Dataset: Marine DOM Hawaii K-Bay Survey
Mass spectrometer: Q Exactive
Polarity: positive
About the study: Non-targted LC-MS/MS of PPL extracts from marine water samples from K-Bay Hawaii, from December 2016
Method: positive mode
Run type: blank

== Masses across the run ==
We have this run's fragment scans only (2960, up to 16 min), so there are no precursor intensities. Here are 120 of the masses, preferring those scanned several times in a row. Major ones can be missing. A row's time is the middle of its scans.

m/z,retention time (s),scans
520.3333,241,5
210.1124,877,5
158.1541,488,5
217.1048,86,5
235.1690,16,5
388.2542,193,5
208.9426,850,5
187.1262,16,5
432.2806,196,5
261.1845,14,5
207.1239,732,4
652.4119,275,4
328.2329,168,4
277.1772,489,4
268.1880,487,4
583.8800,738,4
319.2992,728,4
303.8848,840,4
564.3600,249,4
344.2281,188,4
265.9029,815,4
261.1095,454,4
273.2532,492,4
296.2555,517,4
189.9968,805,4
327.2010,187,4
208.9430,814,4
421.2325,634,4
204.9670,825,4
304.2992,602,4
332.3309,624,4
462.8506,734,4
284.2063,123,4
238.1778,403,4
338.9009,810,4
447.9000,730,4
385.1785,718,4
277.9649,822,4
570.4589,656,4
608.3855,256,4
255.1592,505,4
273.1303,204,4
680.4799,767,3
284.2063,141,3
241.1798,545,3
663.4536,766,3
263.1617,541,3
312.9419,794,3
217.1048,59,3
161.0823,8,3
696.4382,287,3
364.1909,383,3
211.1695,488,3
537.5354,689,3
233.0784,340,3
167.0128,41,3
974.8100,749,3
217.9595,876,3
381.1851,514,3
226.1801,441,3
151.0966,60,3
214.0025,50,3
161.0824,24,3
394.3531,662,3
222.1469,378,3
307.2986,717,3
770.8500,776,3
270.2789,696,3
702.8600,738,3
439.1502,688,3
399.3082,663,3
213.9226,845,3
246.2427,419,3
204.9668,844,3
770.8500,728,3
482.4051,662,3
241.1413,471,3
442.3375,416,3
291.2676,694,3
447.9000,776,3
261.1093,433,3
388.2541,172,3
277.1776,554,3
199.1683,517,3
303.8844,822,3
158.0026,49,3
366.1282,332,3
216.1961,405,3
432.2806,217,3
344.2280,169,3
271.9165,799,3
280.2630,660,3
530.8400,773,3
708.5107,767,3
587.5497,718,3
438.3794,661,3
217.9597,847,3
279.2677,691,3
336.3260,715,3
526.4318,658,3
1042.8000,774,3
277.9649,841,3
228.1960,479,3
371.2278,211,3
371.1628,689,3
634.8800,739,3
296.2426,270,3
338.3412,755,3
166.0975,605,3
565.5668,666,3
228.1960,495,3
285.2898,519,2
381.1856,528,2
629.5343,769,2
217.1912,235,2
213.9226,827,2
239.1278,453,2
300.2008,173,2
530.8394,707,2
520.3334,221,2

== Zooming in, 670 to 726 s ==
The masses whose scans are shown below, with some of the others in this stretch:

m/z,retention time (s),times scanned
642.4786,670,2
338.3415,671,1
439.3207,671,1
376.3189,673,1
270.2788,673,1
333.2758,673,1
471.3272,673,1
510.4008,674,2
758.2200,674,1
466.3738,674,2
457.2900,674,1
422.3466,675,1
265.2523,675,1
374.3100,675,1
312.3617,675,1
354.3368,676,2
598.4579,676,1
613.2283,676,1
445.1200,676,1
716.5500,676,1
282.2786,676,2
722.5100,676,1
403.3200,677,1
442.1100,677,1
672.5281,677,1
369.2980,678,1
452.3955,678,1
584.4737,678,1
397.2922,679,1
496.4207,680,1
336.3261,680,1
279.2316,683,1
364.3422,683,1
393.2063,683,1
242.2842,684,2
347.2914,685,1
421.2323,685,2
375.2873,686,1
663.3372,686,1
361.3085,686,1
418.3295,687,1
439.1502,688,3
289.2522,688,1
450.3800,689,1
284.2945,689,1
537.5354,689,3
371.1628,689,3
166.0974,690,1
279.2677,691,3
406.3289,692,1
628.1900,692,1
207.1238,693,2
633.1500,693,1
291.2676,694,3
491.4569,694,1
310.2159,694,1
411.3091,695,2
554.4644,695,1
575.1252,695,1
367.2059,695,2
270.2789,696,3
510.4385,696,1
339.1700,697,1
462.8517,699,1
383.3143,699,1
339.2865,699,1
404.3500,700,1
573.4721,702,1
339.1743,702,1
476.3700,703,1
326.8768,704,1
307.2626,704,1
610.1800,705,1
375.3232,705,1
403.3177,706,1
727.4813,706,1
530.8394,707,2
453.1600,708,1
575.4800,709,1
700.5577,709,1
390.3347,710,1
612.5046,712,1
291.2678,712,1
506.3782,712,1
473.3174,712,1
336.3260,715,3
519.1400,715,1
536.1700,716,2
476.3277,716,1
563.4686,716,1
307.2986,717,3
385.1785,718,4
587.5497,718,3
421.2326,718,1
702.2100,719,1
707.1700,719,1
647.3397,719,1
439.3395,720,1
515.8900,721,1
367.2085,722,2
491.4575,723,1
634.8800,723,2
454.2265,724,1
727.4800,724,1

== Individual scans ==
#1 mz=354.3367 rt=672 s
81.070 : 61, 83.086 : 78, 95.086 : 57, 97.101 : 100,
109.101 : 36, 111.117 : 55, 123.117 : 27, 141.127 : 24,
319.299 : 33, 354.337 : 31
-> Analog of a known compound (NCCCCCCCCCCCCCCCC(=O)C1CCCCC1); mass difference +15.9949, +O. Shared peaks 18, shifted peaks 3. Likely C22H43NO2, observed as [M+H]+. The scaffold is a hypothesis.
Peaks:
  m/z 81.070 C6H9+
  m/z 83.086 C6H11+
  m/z 95.086 C7H11+
  m/z 97.101 C7H13+
  m/z 109.101 C8H13+
  m/z 111.117 C8H15+
  m/z 123.117 C9H15+
  m/z 141.127 C9H17O+
  m/z 319.299 C22H39O+ (H2O + NH3 lost)
  m/z 354.337 precursor

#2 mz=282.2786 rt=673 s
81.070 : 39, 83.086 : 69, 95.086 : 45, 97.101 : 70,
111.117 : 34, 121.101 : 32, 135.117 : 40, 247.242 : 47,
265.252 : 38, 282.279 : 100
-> Ion formula C18H36NO+; adduct and structure open. Possibly formed in the source. (p = 1.00).
Peaks:
  m/z 81.070 C6H9+
  m/z 83.086 C6H11+ (C12H25NO lost)
  m/z 95.086 C7H11+ (C11H25NO lost)
  m/z 97.101 C7H13+ (C11H23NO lost)
  m/z 111.117 C8H15+ (C10H21NO lost)
  m/z 121.101 C9H13+
  m/z 135.117 C10H15+
  m/z 247.242 C18H31+ (H2O + NH3 lost)
  m/z 265.252 C18H33O+ (NH3 lost)
  m/z 282.279 precursor

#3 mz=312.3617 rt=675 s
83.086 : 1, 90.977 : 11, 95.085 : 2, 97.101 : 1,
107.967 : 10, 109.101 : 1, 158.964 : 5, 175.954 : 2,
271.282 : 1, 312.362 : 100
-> By mass alone: 109.101 C8H13+, 97.101 C7H13+, 95.085 C7H11+, 83.086 C6H11+.

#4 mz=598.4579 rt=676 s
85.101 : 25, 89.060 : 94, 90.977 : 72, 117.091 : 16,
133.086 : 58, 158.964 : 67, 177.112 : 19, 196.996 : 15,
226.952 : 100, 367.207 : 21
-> By mass alone: 89.060 C4H9O2+, 85.101 C6H13+.

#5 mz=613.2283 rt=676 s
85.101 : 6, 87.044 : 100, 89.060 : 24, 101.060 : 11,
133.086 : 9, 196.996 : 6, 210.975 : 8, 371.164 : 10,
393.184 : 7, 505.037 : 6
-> By mass alone: 133.086 C6H13O3+, 101.060 C5H9O2+, 89.060 C4H9O2+, 87.044 C4H7O2+, 85.101 C6H13+.

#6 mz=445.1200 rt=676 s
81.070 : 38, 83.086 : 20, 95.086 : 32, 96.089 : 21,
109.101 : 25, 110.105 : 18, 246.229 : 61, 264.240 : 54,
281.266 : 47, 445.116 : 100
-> By mass alone: 109.101 C8H13+, 95.086 C7H11+, 83.086 C6H11+, 81.070 C6H9+.

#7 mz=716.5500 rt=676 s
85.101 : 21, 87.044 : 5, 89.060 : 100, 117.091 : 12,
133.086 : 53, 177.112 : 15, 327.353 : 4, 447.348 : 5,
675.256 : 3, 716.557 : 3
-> Tentatively CCCCCCCCCCCCCCOCCOCCOCCOCCOCCOCCOCCOCCOCCOCCOCCO or a related isomer (C36H74O12, [M+NH4]+). (p = 0.67).
Peaks:
  m/z 85.101 C6H13+
  m/z 87.044 C4H7O2+
  m/z 89.060 C4H9O2+
  m/z 117.091 C6H13O2+
  m/z 133.086 C6H13O3+
  m/z 177.112 C8H17O4+
  m/z 716.557 precursor

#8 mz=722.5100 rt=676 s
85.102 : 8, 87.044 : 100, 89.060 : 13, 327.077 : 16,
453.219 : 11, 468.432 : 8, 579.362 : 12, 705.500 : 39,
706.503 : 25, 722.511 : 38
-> By mass alone: 89.060 C4H9O2+, 87.044 C4H7O2+, 85.102 C6H13+.

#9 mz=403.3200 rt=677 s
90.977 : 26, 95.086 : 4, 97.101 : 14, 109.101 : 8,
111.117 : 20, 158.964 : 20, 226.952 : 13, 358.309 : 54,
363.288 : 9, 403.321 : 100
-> By mass alone: 111.117 C8H15+, 109.101 C8H13+, 97.101 C7H13+, 95.086 C7H11+.

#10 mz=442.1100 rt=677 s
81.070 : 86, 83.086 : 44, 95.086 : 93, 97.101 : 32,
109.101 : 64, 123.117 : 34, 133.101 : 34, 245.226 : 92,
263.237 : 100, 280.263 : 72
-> By mass alone: 133.101 C10H13+, 123.117 C9H15+, 109.101 C8H13+, 97.101 C7H13+, 95.086 C7H11+, 83.086 C6H11+, 81.070 C6H9+.

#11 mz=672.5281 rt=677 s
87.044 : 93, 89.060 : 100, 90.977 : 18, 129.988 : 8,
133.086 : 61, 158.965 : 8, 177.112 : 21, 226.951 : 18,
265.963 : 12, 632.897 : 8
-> Ion C34H74NO11+, likely [M+NH4]+ of C34H70O11; structure open. (p = 0.89). Class: Organooxygen compounds. This scan alone may not settle the call.
Peaks:
  m/z 87.044 C4H7O2+
  m/z 89.060 C4H9O2+
  m/z 133.086 C6H13O3+
  m/z 177.112 C8H17O4+

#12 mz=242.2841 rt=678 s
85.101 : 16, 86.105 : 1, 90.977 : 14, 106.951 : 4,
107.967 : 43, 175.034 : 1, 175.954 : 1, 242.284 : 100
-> Ion formula C16H36N+; adduct and structure open.

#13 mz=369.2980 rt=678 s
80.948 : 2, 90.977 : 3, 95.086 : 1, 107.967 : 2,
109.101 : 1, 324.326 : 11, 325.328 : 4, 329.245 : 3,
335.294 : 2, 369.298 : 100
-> Ion formula C20H42NaO4+; adduct and structure open. Another ion of the same compound would help confirm this.

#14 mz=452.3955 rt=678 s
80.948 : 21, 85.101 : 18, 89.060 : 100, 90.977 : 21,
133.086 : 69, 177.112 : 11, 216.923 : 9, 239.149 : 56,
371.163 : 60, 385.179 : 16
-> Tentatively CCCCCCCCCCCCCCOCCOCCOCCOCCOCCO or a related isomer (C24H50O6, [M+NH4]+). (p = 0.63).
Peaks:
  m/z 85.101 C6H13+
  m/z 239.149 C10H23O6+

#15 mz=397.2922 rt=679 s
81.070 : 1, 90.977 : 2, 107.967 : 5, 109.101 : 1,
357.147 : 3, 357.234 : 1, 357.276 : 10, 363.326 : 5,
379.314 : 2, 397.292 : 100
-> By mass alone: 109.101 C8H13+, 81.070 C6H9+.

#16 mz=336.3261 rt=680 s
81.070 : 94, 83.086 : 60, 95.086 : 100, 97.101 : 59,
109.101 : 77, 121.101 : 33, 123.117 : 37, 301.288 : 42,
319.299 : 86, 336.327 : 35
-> Appears at about the same time as scan 1, and the two masses fit one molecule, C22H43NO2, as [M+H]+ there and [M+H-H2O]+ here. So this ion is probably C22H42NO+.
Peaks:
  m/z 81.070 C6H9+
  m/z 83.086 C6H11+
  m/z 95.086 C7H11+
  m/z 97.101 C7H13+
  m/z 109.101 C8H13+
  m/z 121.101 C9H13+
  m/z 123.117 C9H15+
  m/z 301.288 C22H37+ (H2O + NH3 lost)
  m/z 319.299 C22H39O+ (NH3 lost)
  m/z 336.327 precursor

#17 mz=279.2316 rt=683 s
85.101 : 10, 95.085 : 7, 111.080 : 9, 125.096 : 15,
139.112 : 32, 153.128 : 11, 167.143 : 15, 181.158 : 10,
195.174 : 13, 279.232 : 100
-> Ion formula C18H31O2+; adduct and structure open. (p = 0.97).
Peaks:
  m/z 85.101 C6H13+ (C12H18O2 lost)
  m/z 95.085 C7H11+ (C11H20O2 lost)
  m/z 111.080 C7H11O+ (C11H20O lost)
  m/z 125.096 C8H13O+ (C10H18O lost)
  m/z 139.112 C9H15O+ (C9H16O lost)
  m/z 153.128 C10H17O+ (C8H14O lost)
  m/z 167.143 C11H19O+ (C7H12O lost)
  m/z 181.158 C12H21O+ (C6H10O lost)
  m/z 195.174 C13H23O+ (C5H8O lost)
  m/z 279.232 precursor

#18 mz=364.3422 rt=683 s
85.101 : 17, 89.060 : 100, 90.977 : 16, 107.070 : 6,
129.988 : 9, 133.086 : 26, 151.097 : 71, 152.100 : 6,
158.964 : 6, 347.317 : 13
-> Tentatively 2-[2-(2-tetradecoxyethoxy)ethoxy]ethanol, CCCCCCCCCCCCCCOCCOCCOCCO or a related isomer (C20H42O4, [M+NH4]+). (p = 0.60). Class: Organooxygen compounds.
Peaks:
  m/z 85.101 C6H13+
  m/z 107.070 C4H11O3+
  m/z 151.097 C6H15O4+
  m/z 347.317 C20H43O4+ (NH3 lost)

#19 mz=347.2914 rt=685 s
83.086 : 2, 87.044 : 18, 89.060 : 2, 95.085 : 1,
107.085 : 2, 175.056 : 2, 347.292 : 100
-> By mass alone: 107.085 C8H11+, 95.085 C7H11+, 89.060 C4H9O2+, 87.044 C4H7O2+, 83.086 C6H11+.

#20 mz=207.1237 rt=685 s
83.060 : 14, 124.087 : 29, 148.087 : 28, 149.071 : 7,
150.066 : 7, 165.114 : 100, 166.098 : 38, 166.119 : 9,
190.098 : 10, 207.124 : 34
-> Ion formula C10H15N4O+; adduct and structure open. (p = 1.00).
Peaks:
  m/z 83.060 C4H7N2+ (C6H8N2O lost)
  m/z 124.087 C6H10N3+ (C4H5NO lost)
  m/z 148.087 C8H10N3+ (C2H5NO lost)
  m/z 149.071 C8H9N2O+ (C2H6N2 lost)
  m/z 150.066 C7H8N3O+ (C3H7N lost)
  m/z 165.114 C8H13N4+ (C2H2O lost)
  m/z 166.098 C8H12N3O+ (C2H3N lost)
  m/z 190.098 C10H12N3O+ (NH3 lost)
  m/z 207.124 precursor

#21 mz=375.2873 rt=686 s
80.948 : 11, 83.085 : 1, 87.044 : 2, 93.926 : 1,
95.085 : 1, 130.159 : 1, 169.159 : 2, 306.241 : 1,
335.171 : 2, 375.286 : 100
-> By mass alone: 130.159 C8H20N+, 95.085 C7H11+, 87.044 C4H7O2+, 83.085 C6H11+.

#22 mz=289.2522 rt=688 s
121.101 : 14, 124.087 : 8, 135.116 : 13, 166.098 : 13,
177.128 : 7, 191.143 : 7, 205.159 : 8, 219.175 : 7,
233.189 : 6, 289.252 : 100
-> Ion formula C20H33O+; adduct and structure open. (p = 1.00).
Peaks:
  m/z 121.101 C9H13+ (C11H20O lost)
  m/z 135.116 C10H15+ (C10H18O lost)
  m/z 177.128 C12H17O+ (C8H16 lost)
  m/z 191.143 C13H19O+ (C7H14 lost)
  m/z 205.159 C14H21O+ (C6H12 lost)
  m/z 219.175 C15H23O+ (C5H10 lost)
  m/z 233.189 C16H25O+ (C4H8 lost)
  m/z 289.252 precursor

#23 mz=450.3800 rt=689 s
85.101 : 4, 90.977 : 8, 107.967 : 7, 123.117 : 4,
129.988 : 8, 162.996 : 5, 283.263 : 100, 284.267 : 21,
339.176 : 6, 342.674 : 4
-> Ion formula C24H52NO6+; adduct and structure open. Much of the strong signal is not assigned to this ion.

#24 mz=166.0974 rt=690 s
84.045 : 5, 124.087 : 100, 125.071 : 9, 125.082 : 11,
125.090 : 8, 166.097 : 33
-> Ion formula C8H12N3O+; adduct and structure open. (p = 0.99).
Peaks:
  m/z 84.045 C4H6NO+ (C4H6N2 lost)
  m/z 124.087 C6H10N3+ (C2H2O lost)
  m/z 125.071 C6H9N2O+ (C2H3N lost)
  m/z 166.097 precursor

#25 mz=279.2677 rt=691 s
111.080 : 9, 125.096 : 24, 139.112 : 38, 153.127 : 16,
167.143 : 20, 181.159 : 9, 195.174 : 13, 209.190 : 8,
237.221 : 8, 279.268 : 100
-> Ion formula C19H35O+; adduct and structure open. (p = 0.98).
Peaks:
  m/z 111.080 C7H11O+ (C12H24 lost)
  m/z 125.096 C8H13O+ (C11H22 lost)
  m/z 139.112 C9H15O+ (C10H20 lost)
  m/z 153.127 C10H17O+ (C9H18 lost)
  m/z 167.143 C11H19O+ (C8H16 lost)
  m/z 181.159 C12H21O+ (C7H14 lost)
  m/z 195.174 C13H23O+ (C6H12 lost)
  m/z 209.190 C14H25O+ (C5H10 lost)
  m/z 237.221 C16H29O+ (C3H6 lost)
  m/z 279.268 precursor

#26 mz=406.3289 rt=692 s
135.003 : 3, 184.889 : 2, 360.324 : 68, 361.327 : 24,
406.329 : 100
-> Ion C23H45NNaO3+, likely [M+Na]+ of C23H45NO3; structure open. Another ion of the same compound would help confirm this. (p = 0.92).
Peaks:
  m/z 360.324 C22H43NNaO+ (CH2O2 lost)
  m/z 406.329 precursor

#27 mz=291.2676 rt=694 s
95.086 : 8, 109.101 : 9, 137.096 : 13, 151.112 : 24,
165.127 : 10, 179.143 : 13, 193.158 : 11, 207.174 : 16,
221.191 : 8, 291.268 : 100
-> Ion formula C20H35O+; adduct and structure open. (p = 1.00).
Peaks:
  m/z 95.086 C7H11+ (C13H24O lost)
  m/z 109.101 C8H13+ (C12H22O lost)
  m/z 137.096 C9H13O+ (C11H22 lost)
  m/z 151.112 C10H15O+ (C10H20 lost)
  m/z 165.127 C11H17O+ (C9H18 lost)
  m/z 179.143 C12H19O+ (C8H16 lost)
  m/z 193.158 C13H21O+ (C7H14 lost)
  m/z 207.174 C14H23O+ (C6H12 lost)
  m/z 221.191 C15H25O+ (C5H10 lost)
  m/z 291.268 precursor

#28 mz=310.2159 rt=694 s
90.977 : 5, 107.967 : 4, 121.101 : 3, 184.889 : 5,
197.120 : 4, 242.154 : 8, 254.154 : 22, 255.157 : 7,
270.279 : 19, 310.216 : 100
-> Best ion formula, uncertain: C21H28NO+.

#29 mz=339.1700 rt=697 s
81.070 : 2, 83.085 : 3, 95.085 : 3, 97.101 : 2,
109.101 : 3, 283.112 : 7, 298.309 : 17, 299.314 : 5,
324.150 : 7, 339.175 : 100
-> By mass alone: 109.101 C8H13+, 97.101 C7H13+, 95.085 C7H11+, 83.085 C6H11+, 81.070 C6H9+.

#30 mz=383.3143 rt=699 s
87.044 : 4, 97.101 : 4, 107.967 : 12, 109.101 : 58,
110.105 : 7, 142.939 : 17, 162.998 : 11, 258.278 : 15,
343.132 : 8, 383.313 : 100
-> Best ion formula, uncertain: C21H44NaO4+. Another ion of the same compound would help confirm this.

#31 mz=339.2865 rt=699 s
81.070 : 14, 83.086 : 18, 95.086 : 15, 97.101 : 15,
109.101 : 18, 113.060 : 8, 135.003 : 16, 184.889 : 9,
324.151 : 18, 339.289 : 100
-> By mass alone: 109.101 C8H13+, 97.101 C7H13+, 95.086 C7H11+, 83.086 C6H11+, 81.070 C6H9+.

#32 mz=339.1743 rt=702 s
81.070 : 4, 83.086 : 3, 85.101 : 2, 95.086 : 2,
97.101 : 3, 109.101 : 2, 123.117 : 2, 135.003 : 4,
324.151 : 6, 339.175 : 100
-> By mass alone: 123.117 C9H15+, 109.101 C8H13+, 97.101 C7H13+, 95.086 C7H11+, 85.101 C6H13+, 83.086 C6H11+, 81.070 C6H9+.

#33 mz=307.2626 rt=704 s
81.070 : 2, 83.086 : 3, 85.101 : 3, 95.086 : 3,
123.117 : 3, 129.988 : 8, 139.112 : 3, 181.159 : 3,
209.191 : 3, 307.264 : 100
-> Ion formula C20H35O2+; adduct and structure open. (p = 1.00).
Peaks:
  m/z 81.070 C6H9+
  m/z 83.086 C6H11+
  m/z 85.101 C6H13+
  m/z 95.086 C7H11+
  m/z 123.117 C9H15+ (C11H20O2 lost)
  m/z 139.112 C9H15O+ (C11H20O lost)
  m/z 181.159 C12H21O+ (C8H14O lost)
  m/z 209.191 C14H25O+ (C6H10O lost)
  m/z 307.264 precursor

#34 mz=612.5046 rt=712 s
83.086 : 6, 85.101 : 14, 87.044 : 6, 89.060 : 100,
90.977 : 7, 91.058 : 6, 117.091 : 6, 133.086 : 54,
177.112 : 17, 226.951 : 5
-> Tentatively CCCCCCCCCCCCCCCCOCCOCCOCCOCCOCCOCCOCCOCCO or a related isomer (C32H66O9, [M+NH4]+). (p = 0.52). Class: Organooxygen compounds.
Peaks:
  m/z 83.086 C6H11+
  m/z 85.101 C6H13+
  m/z 87.044 C4H7O2+
  m/z 117.091 C6H13O2+

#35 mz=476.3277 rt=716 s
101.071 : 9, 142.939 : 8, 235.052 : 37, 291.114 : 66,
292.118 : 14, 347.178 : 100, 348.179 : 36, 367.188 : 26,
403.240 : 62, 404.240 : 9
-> Tentatively bis(2,4-ditert-butylphenyl) hydrogen phosphite, CC(C)(C)c1ccc(OP(O)Oc2ccc(C(C)(C)C)cc2C(C)(C)C)c(C(C)(C)C)c1 (C28H43O3P, [M+NH4]+). (p = 0.56). Class: Benzene and substituted derivatives.
Peaks:
  m/z 235.052 C12H12O3P+
  m/z 291.114 C16H20O3P+ (C12H27N lost)
  m/z 347.178 C20H28O3P+ (C8H19N lost)
  m/z 403.240 C24H36O3P+ (C4H11N lost)
Ranked candidates for C28H43O3P [M+NH4]+:
  bis(2,4-ditert-butylphenyl) hydrogen phosphite, CC(C)(C)c1ccc(OP(O)Oc2ccc(C(C)(C)C)cc2C(C)(C)C)c(C(C)(C)C)c1 56%
  none of these 44%

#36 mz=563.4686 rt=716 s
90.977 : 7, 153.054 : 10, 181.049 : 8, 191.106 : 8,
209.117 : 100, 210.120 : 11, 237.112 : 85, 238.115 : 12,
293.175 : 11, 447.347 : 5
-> Ion C35H63O5+, likely [M+H]+ of C35H62O5; structure open. (p = 0.95).
Peaks:
  m/z 153.054 C8H9O3+
  m/z 181.049 C9H9O4+
  m/z 191.106 C12H15O2+
  m/z 209.117 C12H17O3+
  m/z 237.112 C13H17O4+
  m/z 293.175 C17H25O4+
  m/z 447.347 C28H47O4+ (C7H16O lost)

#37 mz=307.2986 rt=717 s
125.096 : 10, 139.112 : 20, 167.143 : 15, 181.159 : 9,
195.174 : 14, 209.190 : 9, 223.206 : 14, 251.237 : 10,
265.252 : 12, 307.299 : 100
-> Best ion formula, uncertain: C21H39O+. (p = 0.56).
Peaks:
  m/z 125.096 C8H13O+ (C13H26 lost)
  m/z 139.112 C9H15O+ (C12H24 lost)
  m/z 167.143 C11H19O+ (C10H20 lost)
  m/z 181.159 C12H21O+ (C9H18 lost)
  m/z 195.174 C13H23O+ (C8H16 lost)
  m/z 209.190 C14H25O+ (C7H14 lost)
  m/z 223.206 C15H27O+ (C6H12 lost)
  m/z 251.237 C17H31O+ (C4H8 lost)
  m/z 265.252 C18H33O+ (C3H6 lost)
  m/z 307.299 precursor

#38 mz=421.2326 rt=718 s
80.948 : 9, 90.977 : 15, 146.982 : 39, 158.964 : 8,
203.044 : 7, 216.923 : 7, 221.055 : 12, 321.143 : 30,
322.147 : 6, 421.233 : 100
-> Ion C18H39NaO7P+, likely [M+Na]+ of C18H39O7P; structure open. (p = 0.93).
Peaks:
  m/z 146.982 C2H5NaO4P+
  m/z 203.044 C6H13NaO4P+
  m/z 221.055 C6H15NaO5P+
  m/z 321.143 C12H27NaO6P+ (C6H12O lost)
  m/z 421.233 precursor
Ranked candidates for C18H39O7P [M+Na]+:
  Tri(butoxyethyl)phosphate, CCCCOCCOP(=O)(OCCOCCCC)OCCOCCCC 16%
  none of these 84%

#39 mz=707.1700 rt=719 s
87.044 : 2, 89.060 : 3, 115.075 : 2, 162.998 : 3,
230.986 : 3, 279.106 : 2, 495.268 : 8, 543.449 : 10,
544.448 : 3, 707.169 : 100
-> By mass alone: 89.060 C4H9O2+, 87.044 C4H7O2+.

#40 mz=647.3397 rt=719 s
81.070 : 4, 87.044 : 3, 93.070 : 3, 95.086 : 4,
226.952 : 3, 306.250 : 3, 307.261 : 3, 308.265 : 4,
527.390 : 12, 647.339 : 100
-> By mass alone: 95.086 C7H11+, 93.070 C7H9+, 87.044 C4H7O2+, 81.070 C6H9+.

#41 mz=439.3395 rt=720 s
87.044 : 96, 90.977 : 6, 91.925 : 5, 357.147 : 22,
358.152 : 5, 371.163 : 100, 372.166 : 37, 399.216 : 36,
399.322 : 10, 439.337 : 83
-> Ion formula C24H48NaO5+; adduct and structure open. Another ion of the same compound would help confirm this. Much of the strong signal is not assigned to this ion.

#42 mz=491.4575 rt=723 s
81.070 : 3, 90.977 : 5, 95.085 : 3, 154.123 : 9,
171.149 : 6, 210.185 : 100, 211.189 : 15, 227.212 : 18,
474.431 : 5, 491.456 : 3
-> Ion C31H59N2O2+, likely [M+H]+ of C31H58N2O2; structure open. (p = 0.73).
Peaks:
  m/z 154.123 C9H16NO+
  m/z 171.149 C9H19N2O+
  m/z 210.185 C13H24NO+
  m/z 227.212 C13H27N2O+
  m/z 474.431 C31H56NO2+ (NH3 lost)
  m/z 491.456 precursor

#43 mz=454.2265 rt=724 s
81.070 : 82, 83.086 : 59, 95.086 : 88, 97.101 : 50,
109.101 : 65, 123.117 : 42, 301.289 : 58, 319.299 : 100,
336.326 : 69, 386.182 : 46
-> By mass alone: 123.117 C9H15+, 109.101 C8H13+, 97.101 C7H13+, 95.086 C7H11+, 83.086 C6H11+, 81.070 C6H9+.

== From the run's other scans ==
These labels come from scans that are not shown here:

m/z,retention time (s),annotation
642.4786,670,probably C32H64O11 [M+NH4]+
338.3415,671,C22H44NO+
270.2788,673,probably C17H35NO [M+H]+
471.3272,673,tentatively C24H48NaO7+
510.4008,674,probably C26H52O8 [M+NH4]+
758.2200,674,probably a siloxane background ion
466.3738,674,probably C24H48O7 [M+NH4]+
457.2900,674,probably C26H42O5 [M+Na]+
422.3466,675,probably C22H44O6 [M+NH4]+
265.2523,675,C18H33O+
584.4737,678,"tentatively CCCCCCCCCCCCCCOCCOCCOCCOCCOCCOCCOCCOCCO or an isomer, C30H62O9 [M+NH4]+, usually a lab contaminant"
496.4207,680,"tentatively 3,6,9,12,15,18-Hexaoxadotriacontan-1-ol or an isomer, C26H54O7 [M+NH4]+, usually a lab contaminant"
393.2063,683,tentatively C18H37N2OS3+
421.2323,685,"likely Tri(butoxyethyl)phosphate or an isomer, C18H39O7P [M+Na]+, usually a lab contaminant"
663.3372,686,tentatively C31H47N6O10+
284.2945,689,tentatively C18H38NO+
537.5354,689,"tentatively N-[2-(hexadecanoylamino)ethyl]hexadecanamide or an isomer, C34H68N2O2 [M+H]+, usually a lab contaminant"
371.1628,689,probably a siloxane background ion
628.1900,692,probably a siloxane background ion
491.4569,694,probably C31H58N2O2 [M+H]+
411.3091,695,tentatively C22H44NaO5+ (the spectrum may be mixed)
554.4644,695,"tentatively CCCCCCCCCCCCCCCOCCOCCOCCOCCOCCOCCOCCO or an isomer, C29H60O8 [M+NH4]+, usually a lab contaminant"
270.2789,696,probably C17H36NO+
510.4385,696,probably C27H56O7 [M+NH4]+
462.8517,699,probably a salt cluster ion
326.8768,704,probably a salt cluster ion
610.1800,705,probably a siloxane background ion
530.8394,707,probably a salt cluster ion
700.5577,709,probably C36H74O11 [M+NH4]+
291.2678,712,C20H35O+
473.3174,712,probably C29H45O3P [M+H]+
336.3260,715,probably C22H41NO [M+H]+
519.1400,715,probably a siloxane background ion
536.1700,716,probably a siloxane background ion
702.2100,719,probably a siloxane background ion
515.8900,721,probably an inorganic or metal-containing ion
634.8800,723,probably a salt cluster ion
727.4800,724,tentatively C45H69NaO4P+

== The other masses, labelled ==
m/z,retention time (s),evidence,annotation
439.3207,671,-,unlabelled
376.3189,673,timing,probably [M+Na]+ of the molecule that gives 354.3368 (C22H43NO2)
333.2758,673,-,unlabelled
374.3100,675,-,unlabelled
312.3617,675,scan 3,unlabelled
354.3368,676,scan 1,probably C22H43NO2 [M+H]+
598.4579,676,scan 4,unlabelled
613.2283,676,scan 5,unlabelled
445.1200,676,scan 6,unlabelled
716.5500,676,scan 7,"tentatively CCCCCCCCCCCCCCOCCOCCOCCOCCOCCOCCOCCOCCOCCOCCOCCO or an isomer, C36H74O12 [M+NH4]+, usually a lab contaminant"
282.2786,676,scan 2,C18H36NO+
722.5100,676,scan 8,unlabelled
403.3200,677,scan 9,unlabelled
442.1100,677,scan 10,unlabelled
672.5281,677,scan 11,probably C34H70O11 [M+NH4]+
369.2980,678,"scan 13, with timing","probably [M+Na]+ of the molecule that gives 364.3422 (tentatively 2-[2-(2-tetradecoxyethoxy)ethoxy]ethanol or an isomer), usually a lab contaminant"
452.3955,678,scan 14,"tentatively CCCCCCCCCCCCCCOCCOCCOCCOCCOCCO or an isomer, C24H50O6 [M+NH4]+, usually a lab contaminant"
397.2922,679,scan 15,unlabelled
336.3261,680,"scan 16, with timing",probably [M+H-H2O]+ of the molecule that gives 354.3368 (C22H43NO2)
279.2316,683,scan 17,C18H31O2+
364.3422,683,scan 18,"tentatively 2-[2-(2-tetradecoxyethoxy)ethoxy]ethanol or an isomer, C20H42O4 [M+NH4]+, usually a lab contaminant"
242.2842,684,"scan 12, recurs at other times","probably C16H36N+ (perhaps background, or a peak's tail)"
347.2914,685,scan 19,unlabelled
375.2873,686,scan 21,unlabelled
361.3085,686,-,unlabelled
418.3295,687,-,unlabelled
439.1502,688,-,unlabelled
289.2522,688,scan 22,C20H33O+
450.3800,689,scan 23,probably C24H52NO6+ (the spectrum may be mixed)
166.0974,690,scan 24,C8H12N3O+
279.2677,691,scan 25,C19H35O+
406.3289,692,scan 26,probably C23H45NO3 [M+Na]+
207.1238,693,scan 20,C10H15N4O+
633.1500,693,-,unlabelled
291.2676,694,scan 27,C20H35O+
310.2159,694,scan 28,tentatively C21H28NO+
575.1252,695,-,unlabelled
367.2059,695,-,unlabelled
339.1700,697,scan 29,unlabelled
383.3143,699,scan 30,tentatively C21H44NaO4+
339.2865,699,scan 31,unlabelled
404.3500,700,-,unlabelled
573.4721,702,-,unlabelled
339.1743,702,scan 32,unlabelled
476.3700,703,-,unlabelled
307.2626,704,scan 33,C20H35O2+
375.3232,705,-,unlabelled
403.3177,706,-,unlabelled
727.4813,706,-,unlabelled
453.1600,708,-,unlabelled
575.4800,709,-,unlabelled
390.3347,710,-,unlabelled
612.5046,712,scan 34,"tentatively CCCCCCCCCCCCCCCCOCCOCCOCCOCCOCCOCCOCCOCCO or an isomer, C32H66O9 [M+NH4]+, usually a lab contaminant"
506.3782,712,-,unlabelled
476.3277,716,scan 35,"tentatively bis(2,4-ditert-butylphenyl) hydrogen phosphite, C28H43O3P [M+NH4]+, usually a lab contaminant"
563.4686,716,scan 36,probably C35H62O5 [M+H]+
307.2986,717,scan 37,tentatively C21H39O+
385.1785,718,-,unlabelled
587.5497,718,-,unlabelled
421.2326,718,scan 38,probably C18H39O7P [M+Na]+
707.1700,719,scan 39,unlabelled
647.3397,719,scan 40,unlabelled
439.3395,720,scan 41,probably C24H48NaO5+ (the spectrum may be mixed)
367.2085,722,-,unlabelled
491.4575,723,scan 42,probably C31H58N2O2 [M+H]+
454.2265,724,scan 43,unlabelled

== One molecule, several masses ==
- At 676 s, 3 masses probably come from one molecule, C22H43NO2: 354.3368 [M+H]+, 376.3189 [M+Na]+ and 336.3261 [M+H-H2O]+.
- At 683 s, 2 masses probably come from one molecule, tentatively 2-[2-(2-tetradecoxyethoxy)ethoxy]ethanol or an isomer (C20H42O4), usually a lab contaminant: 364.3422 [M+NH4]+ and 369.2980 [M+Na]+.